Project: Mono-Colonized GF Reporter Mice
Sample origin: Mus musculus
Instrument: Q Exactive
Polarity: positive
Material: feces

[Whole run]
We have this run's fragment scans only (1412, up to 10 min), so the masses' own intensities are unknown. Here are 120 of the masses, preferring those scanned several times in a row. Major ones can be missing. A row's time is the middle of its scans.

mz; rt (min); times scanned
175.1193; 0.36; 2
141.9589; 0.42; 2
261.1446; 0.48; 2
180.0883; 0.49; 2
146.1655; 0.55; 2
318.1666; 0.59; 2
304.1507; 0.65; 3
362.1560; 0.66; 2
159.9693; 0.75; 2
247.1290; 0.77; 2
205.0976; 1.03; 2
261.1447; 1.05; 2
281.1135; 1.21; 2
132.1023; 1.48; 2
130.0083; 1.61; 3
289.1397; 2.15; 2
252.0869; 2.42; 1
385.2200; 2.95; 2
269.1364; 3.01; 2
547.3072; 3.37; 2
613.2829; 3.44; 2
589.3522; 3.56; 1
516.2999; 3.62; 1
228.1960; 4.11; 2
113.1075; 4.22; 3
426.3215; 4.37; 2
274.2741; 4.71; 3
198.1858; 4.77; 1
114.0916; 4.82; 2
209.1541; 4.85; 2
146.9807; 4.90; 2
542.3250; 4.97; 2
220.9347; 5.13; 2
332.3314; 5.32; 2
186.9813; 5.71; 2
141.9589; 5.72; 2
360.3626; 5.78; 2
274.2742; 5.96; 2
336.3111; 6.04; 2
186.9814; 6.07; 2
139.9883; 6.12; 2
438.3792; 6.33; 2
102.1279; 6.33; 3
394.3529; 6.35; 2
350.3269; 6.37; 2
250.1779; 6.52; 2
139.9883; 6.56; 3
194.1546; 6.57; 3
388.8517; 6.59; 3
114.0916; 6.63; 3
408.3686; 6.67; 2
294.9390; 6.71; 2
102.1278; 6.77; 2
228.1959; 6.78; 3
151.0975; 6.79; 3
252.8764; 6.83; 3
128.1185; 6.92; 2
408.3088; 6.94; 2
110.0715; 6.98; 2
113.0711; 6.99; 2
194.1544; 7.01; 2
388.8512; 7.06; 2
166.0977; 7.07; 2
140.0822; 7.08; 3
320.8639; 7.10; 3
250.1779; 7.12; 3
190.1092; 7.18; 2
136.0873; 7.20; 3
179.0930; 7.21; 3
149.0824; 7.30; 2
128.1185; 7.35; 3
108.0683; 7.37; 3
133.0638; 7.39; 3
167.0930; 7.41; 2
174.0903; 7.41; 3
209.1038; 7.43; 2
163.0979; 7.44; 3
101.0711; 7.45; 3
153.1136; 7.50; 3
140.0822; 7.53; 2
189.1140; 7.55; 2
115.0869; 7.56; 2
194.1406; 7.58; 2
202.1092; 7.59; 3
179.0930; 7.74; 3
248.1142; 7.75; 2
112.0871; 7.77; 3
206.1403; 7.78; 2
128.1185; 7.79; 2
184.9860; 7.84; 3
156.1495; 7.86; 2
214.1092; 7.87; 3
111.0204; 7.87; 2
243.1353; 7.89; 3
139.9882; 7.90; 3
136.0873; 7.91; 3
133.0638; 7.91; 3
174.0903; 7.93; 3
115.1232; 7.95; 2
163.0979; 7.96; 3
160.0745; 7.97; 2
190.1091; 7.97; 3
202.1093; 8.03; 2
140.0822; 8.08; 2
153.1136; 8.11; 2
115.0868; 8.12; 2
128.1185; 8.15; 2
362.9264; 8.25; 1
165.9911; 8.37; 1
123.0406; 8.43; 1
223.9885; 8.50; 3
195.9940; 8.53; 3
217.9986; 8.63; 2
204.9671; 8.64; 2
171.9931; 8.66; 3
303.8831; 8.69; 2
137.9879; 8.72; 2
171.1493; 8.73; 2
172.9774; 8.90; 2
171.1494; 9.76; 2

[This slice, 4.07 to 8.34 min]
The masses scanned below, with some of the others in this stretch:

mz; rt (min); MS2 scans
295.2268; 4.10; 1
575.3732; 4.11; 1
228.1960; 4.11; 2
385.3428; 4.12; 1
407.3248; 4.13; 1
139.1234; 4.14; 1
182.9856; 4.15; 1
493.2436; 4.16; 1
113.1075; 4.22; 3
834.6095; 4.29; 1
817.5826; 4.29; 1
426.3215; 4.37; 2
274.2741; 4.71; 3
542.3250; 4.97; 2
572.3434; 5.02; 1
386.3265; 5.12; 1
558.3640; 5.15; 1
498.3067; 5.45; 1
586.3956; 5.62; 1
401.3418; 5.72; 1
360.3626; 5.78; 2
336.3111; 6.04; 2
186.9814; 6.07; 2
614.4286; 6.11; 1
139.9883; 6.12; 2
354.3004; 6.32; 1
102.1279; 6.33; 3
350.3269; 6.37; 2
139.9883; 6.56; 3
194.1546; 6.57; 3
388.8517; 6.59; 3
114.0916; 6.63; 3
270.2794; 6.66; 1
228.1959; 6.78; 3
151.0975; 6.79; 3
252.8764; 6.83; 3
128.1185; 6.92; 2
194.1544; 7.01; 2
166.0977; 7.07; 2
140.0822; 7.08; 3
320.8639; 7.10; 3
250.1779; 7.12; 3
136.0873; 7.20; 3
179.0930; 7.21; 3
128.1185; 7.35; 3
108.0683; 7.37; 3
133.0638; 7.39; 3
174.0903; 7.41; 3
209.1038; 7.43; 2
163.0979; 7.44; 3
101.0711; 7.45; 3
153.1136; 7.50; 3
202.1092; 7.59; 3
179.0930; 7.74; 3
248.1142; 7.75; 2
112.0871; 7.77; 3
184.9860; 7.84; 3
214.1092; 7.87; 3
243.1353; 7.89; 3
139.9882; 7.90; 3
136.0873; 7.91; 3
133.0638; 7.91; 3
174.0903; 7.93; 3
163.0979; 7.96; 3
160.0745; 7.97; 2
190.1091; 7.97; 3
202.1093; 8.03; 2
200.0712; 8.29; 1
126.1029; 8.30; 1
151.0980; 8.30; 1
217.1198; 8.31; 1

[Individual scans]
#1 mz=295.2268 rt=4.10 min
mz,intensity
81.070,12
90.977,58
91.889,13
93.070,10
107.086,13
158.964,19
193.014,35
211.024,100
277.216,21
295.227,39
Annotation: Ion C18H31O3+, likely [M+H]+ of C18H30O3; structure open. Some main peaks are unassigned, so the spectrum may be mixed.

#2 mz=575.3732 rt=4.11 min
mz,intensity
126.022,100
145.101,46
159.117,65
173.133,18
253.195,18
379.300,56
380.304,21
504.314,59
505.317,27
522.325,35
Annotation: [M+NH4]+ of C29H51NO7S; a weak lead is CC(CCCC(C)C1CCC2C3C(O)CC4CC(O)CCC4(C)C3CC(O)C12C)C(=O)NCCS(=O)(=O)O or something close to it. Class: Steroids and steroid derivatives.
Annotated peaks: 126.022: C2H8NO3S+ | 145.101: C11H13+ | 159.117: C12H15+ | 173.133: C13H17+ | 253.195: C19H25+ | 504.314: C29H46NO4S+ | 522.325: C29H48NO5S+ (2 H2O + NH3 lost)
Chance of each structure for C29H51NO7S [M+NH4]+: CC(CCCC(C)C1CCC2C3C(O)CC4CC(O)CCC4(C)C3CC(O)C12C)C(=O)NCCS(=O)(=O)O (0.25) | other (0.75)

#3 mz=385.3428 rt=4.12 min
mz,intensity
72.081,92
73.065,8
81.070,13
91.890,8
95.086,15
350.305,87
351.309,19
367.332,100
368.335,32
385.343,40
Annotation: Ion C22H45N2O3+, likely [M+H]+ of C22H44N2O3; structure open.
Annotated peaks: 72.081: C4H10N+ | 73.065: C4H9O+ | 81.070: C6H9+ | 95.086: C7H11+ | 350.305: C22H40NO2+ (H2O + NH3 lost) | 367.332: C22H43N2O2+ (H2O lost) | 385.343: precursor

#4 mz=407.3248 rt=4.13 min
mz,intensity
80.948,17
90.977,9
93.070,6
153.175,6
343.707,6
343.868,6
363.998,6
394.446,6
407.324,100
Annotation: Appears at about the same time as scan 3, and together they fit one molecule, C22H44N2O3, as [M+H]+ there and [M+Na]+ here. So this ion is probably C22H44N2NaO3+.

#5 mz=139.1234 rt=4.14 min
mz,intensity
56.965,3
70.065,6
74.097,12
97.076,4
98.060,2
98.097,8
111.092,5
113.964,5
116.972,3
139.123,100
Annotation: Ion formula probably C8H15N2+. This spectrum alone may not be enough to confirm it.
Annotated peaks: 70.065: C4H8N+ (C4H7N lost) | 74.097: C4H12N+ (C4H3N lost) | 97.076: C5H9N2+ (C3H6 lost) | 98.097: C6H12N+ (C2H3N lost) | 111.092: C6H11N2+ (C2H4 lost) | 139.123: precursor

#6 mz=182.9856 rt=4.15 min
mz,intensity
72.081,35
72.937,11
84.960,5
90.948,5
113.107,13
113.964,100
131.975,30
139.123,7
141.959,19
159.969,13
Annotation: Reads as inorganic or metal-containing ion.

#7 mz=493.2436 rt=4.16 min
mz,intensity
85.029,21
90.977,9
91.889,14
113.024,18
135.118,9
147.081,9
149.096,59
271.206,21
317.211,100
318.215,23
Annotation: Ion formula probably C26H37O9+.
Annotated peaks: 85.029: C4H5O2+ | 113.024: C5H5O3+ | 135.118: C10H15+ | 147.081: C10H11O+ | 149.096: C10H13O+ | 271.206: C19H27O+ | 317.211: C20H29O3+ (C6H8O6 lost)

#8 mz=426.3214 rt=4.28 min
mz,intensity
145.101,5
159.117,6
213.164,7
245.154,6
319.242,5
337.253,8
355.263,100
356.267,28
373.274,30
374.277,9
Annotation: Level 2: cholic acid | C24H40O5 | [M+NH4]+ | CC(CCC(=O)O)C1CCC2C3C(O)CC4CC(O)CCC4(C)C3CC(O)C12C. Class: Lipids and lipid-like molecules / Steroids and steroid derivatives.
Annotated peaks: 145.101: C11H13+ | 159.117: C12H15+ | 213.164: C16H21+ | 337.253: C24H33O+ | 355.263: C24H35O2+ | 373.274: C24H37O3+ (2 H2O + NH3 lost)

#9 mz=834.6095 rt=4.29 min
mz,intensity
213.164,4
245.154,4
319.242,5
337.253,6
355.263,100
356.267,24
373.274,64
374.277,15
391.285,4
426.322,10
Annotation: The ion is C48H84NO10+.
Annotated peaks: 245.154: C16H21O2+ | 319.242: C24H31+ | 337.253: C24H33O+ | 355.263: C24H35O2+ | 373.274: C24H37O3+ | 426.322: C24H44NO5+

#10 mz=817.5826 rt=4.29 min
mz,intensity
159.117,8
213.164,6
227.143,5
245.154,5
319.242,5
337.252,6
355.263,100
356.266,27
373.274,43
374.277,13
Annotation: Comes out with scan 8, and the two masses fit one molecule, C24H40O5, as [M+NH4]+ there and [2M+H]+ here. So this ion is probably C48H81O10+.
Annotated peaks: 159.117: C12H15+ | 213.164: C16H21+ | 227.143: C16H19O+ | 245.154: C16H21O2+ | 319.242: C24H31+ | 337.252: C24H33O+ | 355.263: C24H35O2+ | 373.274: C24H37O3+

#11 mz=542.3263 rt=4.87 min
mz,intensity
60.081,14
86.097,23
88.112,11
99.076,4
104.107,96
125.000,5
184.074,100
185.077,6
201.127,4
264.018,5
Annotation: lysophosphatidylcholine; LPC 20:5; C28H48NO7P; [M+H]+.
Annotated peaks: 60.081: C3H10N+ | 86.097: C5H12N+ | 88.112: C5H14N+ | 104.107: C5H14NO+ | 125.000: C2H6O4P+ | 184.074: C5H15NO4P+ | 201.127: C14H17O+

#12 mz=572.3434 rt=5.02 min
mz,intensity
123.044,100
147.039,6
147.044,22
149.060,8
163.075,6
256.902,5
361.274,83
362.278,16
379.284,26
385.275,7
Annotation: Ion C29H50NO10+, likely [M+NH4]+ of C29H46O10; structure open.
Annotated peaks: 123.044: C7H7O2+ | 147.044: C9H7O2+ | 149.060: C9H9O2+ | 163.075: C10H11O2+ | 361.274: C23H37O3+ | 379.284: C23H39O4+ (C6H11NO6 lost)

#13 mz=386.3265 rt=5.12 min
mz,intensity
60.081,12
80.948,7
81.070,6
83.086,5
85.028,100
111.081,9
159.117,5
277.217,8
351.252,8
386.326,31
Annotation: The ion is C22H44NO4+. Class: Fatty Acyls.
Annotated peaks: 60.081: C3H10N+ | 81.070: C6H9+ | 83.086: C6H11+ | 85.028: C4H5O2+ | 111.081: C7H11O+ | 159.117: C12H15+ | 386.326: precursor

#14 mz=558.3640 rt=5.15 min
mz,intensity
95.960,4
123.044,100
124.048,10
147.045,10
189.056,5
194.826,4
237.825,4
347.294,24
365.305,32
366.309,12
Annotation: Ion C29H52NO9+, likely [M+NH4]+ of C29H48O9; structure open.
Annotated peaks: 123.044: C7H7O2+ | 147.045: C9H7O2+ | 189.056: C11H9O3+ | 347.294: C23H39O2+ | 365.305: C23H41O3+ (C6H11NO6 lost)

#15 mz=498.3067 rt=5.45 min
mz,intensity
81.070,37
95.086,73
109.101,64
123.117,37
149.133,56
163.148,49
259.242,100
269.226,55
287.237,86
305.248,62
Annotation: Ion C26H44NO8+, likely [M+NH4]+ of C26H40O8; structure open.
Annotated peaks: 81.070: C6H9+ | 95.086: C7H11+ | 109.101: C8H13+ | 123.117: C9H15+ | 149.133: C11H17+ | 163.148: C12H19+ | 259.242: C19H31+ | 269.226: C20H29+ | 287.237: C20H31O+ | 305.248: C20H33O2+ (C6H11NO6 lost)

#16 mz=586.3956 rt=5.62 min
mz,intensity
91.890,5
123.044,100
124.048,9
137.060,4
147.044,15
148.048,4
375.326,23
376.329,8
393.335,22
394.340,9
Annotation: Ion C31H56NO9+, likely [M+NH4]+ of C31H52O9; structure open.
Annotated peaks: 123.044: C7H7O2+ | 137.060: C8H9O2+ | 147.044: C9H7O2+ | 375.326: C25H43O2+ | 393.335: C25H45O3+ (C6H11NO6 lost)

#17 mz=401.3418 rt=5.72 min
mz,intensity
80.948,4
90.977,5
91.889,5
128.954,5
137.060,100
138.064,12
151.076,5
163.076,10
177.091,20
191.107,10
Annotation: The ion is C27H45O2+. Class: Prenol lipids.
Annotated peaks: 137.060: C8H9O2+ | 151.076: C9H11O2+ | 163.076: C10H11O2+ | 177.091: C11H13O2+ | 191.107: C12H15O2+

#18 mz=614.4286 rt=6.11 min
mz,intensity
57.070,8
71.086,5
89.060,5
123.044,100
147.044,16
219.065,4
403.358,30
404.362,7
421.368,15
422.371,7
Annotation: Ion formula probably C33H60NO9+.
Annotated peaks: 57.070: C4H9+ | 71.086: C5H11+ | 123.044: C7H7O2+ | 147.044: C9H7O2+ | 219.065: C12H11O4+ | 403.358: C27H47O2+ | 421.368: C27H49O3+ (C6H11NO6 lost)

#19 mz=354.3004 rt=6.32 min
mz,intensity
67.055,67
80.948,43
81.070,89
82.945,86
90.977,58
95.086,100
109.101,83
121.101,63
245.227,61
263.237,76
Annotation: The ion is C21H40NO3+.
Annotated peaks: 67.055: C5H7+ | 81.070: C6H9+ | 95.086: C7H11+ | 109.101: C8H13+ | 121.101: C9H13+ | 245.227: C18H29+ | 263.237: C18H31O+ (C3H9NO2 lost)
Chance of each structure for C21H36O3 [M+NH4]+: oxiran-2-ylmethyl (9Z,12Z)-octadeca-9,12-dienoate, CCCCCC=CCC=CCCCCCCCC(=O)OCC1CO1 (0.16) | propanoyl (9Z,12Z)-octadeca-9,12-dienoate, CCCCCC=CCC=CCCCCCCCC(=O)OC(=O)CC (0.03) | [(Z)-11-(3-pentyloxiran-2-yl)undec-9-enyl] prop-2-enoate, C=CC(=O)OCCCCCCCCC=CCC1OC1CCCCC (0.03) | other (0.78)

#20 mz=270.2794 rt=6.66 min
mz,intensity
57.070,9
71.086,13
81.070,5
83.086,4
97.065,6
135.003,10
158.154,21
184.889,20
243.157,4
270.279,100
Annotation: Ion C17H36NO+, likely [M+H]+ of C17H35NO; structure open.
Annotated peaks: 57.070: C4H9+ | 71.086: C5H11+ (C12H25NO lost) | 81.070: C6H9+ | 83.086: C6H11+ (C11H25NO lost) | 97.065: C6H9O+ | 158.154: C9H20NO+ (C8H16 lost) | 270.279: precursor
Chance of each structure for C17H35NO [M+H]+: N-octylnonanamide, CCCCCCCCNC(=O)CCCCCCCC (0.14) | N,N-bis(2-ethylhexyl)formamide, CCCCC(CC)CN(C=O)CC(CC)CCCC (0.12) | N,N-dioctylformamide, CCCCCCCCN(C=O)CCCCCCCC (0.04) | 7-methyl-N-octyloctanamide, CCCCCCCCNC(=O)CCCCCC(C)C (0.04) | other (0.66)

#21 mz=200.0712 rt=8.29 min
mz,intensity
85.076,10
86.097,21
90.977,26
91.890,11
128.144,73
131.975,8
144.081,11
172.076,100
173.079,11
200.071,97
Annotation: Precursor loses CO to 172.076. By mass alone: 144.081 C10H10N+, 85.076 C4H9N2+. No confident formula. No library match.

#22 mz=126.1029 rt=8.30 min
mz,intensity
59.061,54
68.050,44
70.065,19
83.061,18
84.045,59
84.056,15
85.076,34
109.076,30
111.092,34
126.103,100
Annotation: The ion is C6H12N3+.
Annotated peaks: 59.061: C2H7N2+ (C4H5N lost) | 68.050: C4H6N+ (C2H6N2 lost) | 70.065: C4H8N+ (C2H4N2 lost) | 83.061: C4H7N2+ (C2H5N lost) | 84.056: C3H6N3+ (C3H6 lost) | 85.076: C4H9N2+ (C2H3N lost) | 109.076: C6H9N2+ (NH3 lost) | 126.103: precursor

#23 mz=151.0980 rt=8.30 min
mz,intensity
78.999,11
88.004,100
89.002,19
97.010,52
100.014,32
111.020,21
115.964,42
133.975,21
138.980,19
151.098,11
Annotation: The ion is C7H11N4+. A better scan would help confirm this. Some main peaks are unassigned, so the spectrum may be mixed.

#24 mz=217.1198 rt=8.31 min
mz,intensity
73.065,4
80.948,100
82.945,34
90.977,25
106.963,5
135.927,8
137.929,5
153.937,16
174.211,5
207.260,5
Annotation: The ion is C10H13N6+. A better scan would help confirm this. Some main peaks are unassigned, so the spectrum may be mixed.

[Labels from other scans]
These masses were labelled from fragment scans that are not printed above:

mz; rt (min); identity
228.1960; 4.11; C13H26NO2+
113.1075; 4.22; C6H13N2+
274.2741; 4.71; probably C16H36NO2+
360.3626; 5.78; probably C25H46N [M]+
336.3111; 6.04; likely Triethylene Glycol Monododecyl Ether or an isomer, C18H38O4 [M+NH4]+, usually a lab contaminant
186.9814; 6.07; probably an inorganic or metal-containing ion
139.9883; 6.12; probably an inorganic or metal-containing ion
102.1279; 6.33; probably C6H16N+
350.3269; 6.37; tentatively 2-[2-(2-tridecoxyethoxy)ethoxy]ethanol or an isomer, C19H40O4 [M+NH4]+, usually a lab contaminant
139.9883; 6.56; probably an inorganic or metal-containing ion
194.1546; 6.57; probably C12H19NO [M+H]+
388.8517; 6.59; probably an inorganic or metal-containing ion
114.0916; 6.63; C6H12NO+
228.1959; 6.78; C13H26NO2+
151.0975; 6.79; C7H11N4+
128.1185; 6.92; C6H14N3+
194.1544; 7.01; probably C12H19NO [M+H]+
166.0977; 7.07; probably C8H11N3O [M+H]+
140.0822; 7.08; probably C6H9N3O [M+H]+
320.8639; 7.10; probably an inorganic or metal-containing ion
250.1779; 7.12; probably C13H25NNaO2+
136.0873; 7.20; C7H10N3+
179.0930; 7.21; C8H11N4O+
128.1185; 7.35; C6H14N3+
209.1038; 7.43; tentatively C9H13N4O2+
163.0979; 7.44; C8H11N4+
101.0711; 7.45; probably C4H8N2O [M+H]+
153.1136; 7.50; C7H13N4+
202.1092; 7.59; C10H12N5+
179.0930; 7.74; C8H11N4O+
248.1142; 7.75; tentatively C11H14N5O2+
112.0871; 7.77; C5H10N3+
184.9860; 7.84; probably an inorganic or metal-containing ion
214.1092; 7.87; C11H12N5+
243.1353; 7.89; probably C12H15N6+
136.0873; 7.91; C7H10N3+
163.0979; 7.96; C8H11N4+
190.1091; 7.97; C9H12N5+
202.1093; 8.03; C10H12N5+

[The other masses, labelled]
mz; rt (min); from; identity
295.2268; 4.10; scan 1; probably C18H30O3 [M+H]+ (the spectrum may be mixed)
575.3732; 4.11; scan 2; tentatively CC(CCCC(C)C1CCC2C3C(O)CC4CC(O)CCC4(C)C3CC(O)C12C)C(=O)NCCS(=O)(=O)O or an isomer, C29H51NO7S [M+NH4]+
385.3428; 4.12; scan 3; probably C22H44N2O3 [M+H]+
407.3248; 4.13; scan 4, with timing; probably [M+Na]+ of the molecule that gives 385.3428 (C22H44N2O3)
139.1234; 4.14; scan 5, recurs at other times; tentatively C8H15N2+ (perhaps background, or a peak's tail)
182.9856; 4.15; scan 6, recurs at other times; probably an inorganic or metal-containing ion (perhaps background, or a peak's tail)
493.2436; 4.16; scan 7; tentatively C26H37O9+
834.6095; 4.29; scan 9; C48H84NO10+
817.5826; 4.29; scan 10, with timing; probably [2M+H]+ of the molecule that gives 426.3215 (putatively cholic acid)
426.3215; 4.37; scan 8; putatively cholic acid, C24H40O5 [M+NH4]+
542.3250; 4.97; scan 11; LPC 20:5, C28H48NO7P [M+H]+
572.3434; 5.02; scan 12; probably C29H46O10 [M+NH4]+
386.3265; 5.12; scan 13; C22H44NO4+
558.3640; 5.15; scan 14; probably C29H48O9 [M+NH4]+
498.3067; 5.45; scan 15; probably C26H40O8 [M+NH4]+
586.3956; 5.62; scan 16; probably C31H52O9 [M+NH4]+
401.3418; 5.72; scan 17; C27H45O2+
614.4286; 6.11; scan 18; tentatively C33H60NO9+
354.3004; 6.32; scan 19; C21H40NO3+
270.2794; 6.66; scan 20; probably C17H35NO [M+H]+
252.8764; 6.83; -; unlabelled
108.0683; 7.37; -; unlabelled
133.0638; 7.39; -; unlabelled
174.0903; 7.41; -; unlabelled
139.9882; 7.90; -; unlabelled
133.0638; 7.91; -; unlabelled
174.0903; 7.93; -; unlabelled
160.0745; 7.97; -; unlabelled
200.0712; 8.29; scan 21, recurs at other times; unlabelled (perhaps background, or a peak's tail)
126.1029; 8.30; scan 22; C6H12N3+
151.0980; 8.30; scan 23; probably C7H11N4+ (the spectrum may be mixed)
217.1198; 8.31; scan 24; probably C10H13N6+ (the spectrum may be mixed)

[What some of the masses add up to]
- At 4.12 min, 2 masses probably come from one molecule, C22H44N2O3: 385.3428 [M+H]+ and 407.3248 [M+Na]+.
- At 4.37 min, 2 masses probably come from one molecule, putatively cholic acid (C24H40O5): 426.3215 [M+NH4]+ and 817.5826 [2M+H]+.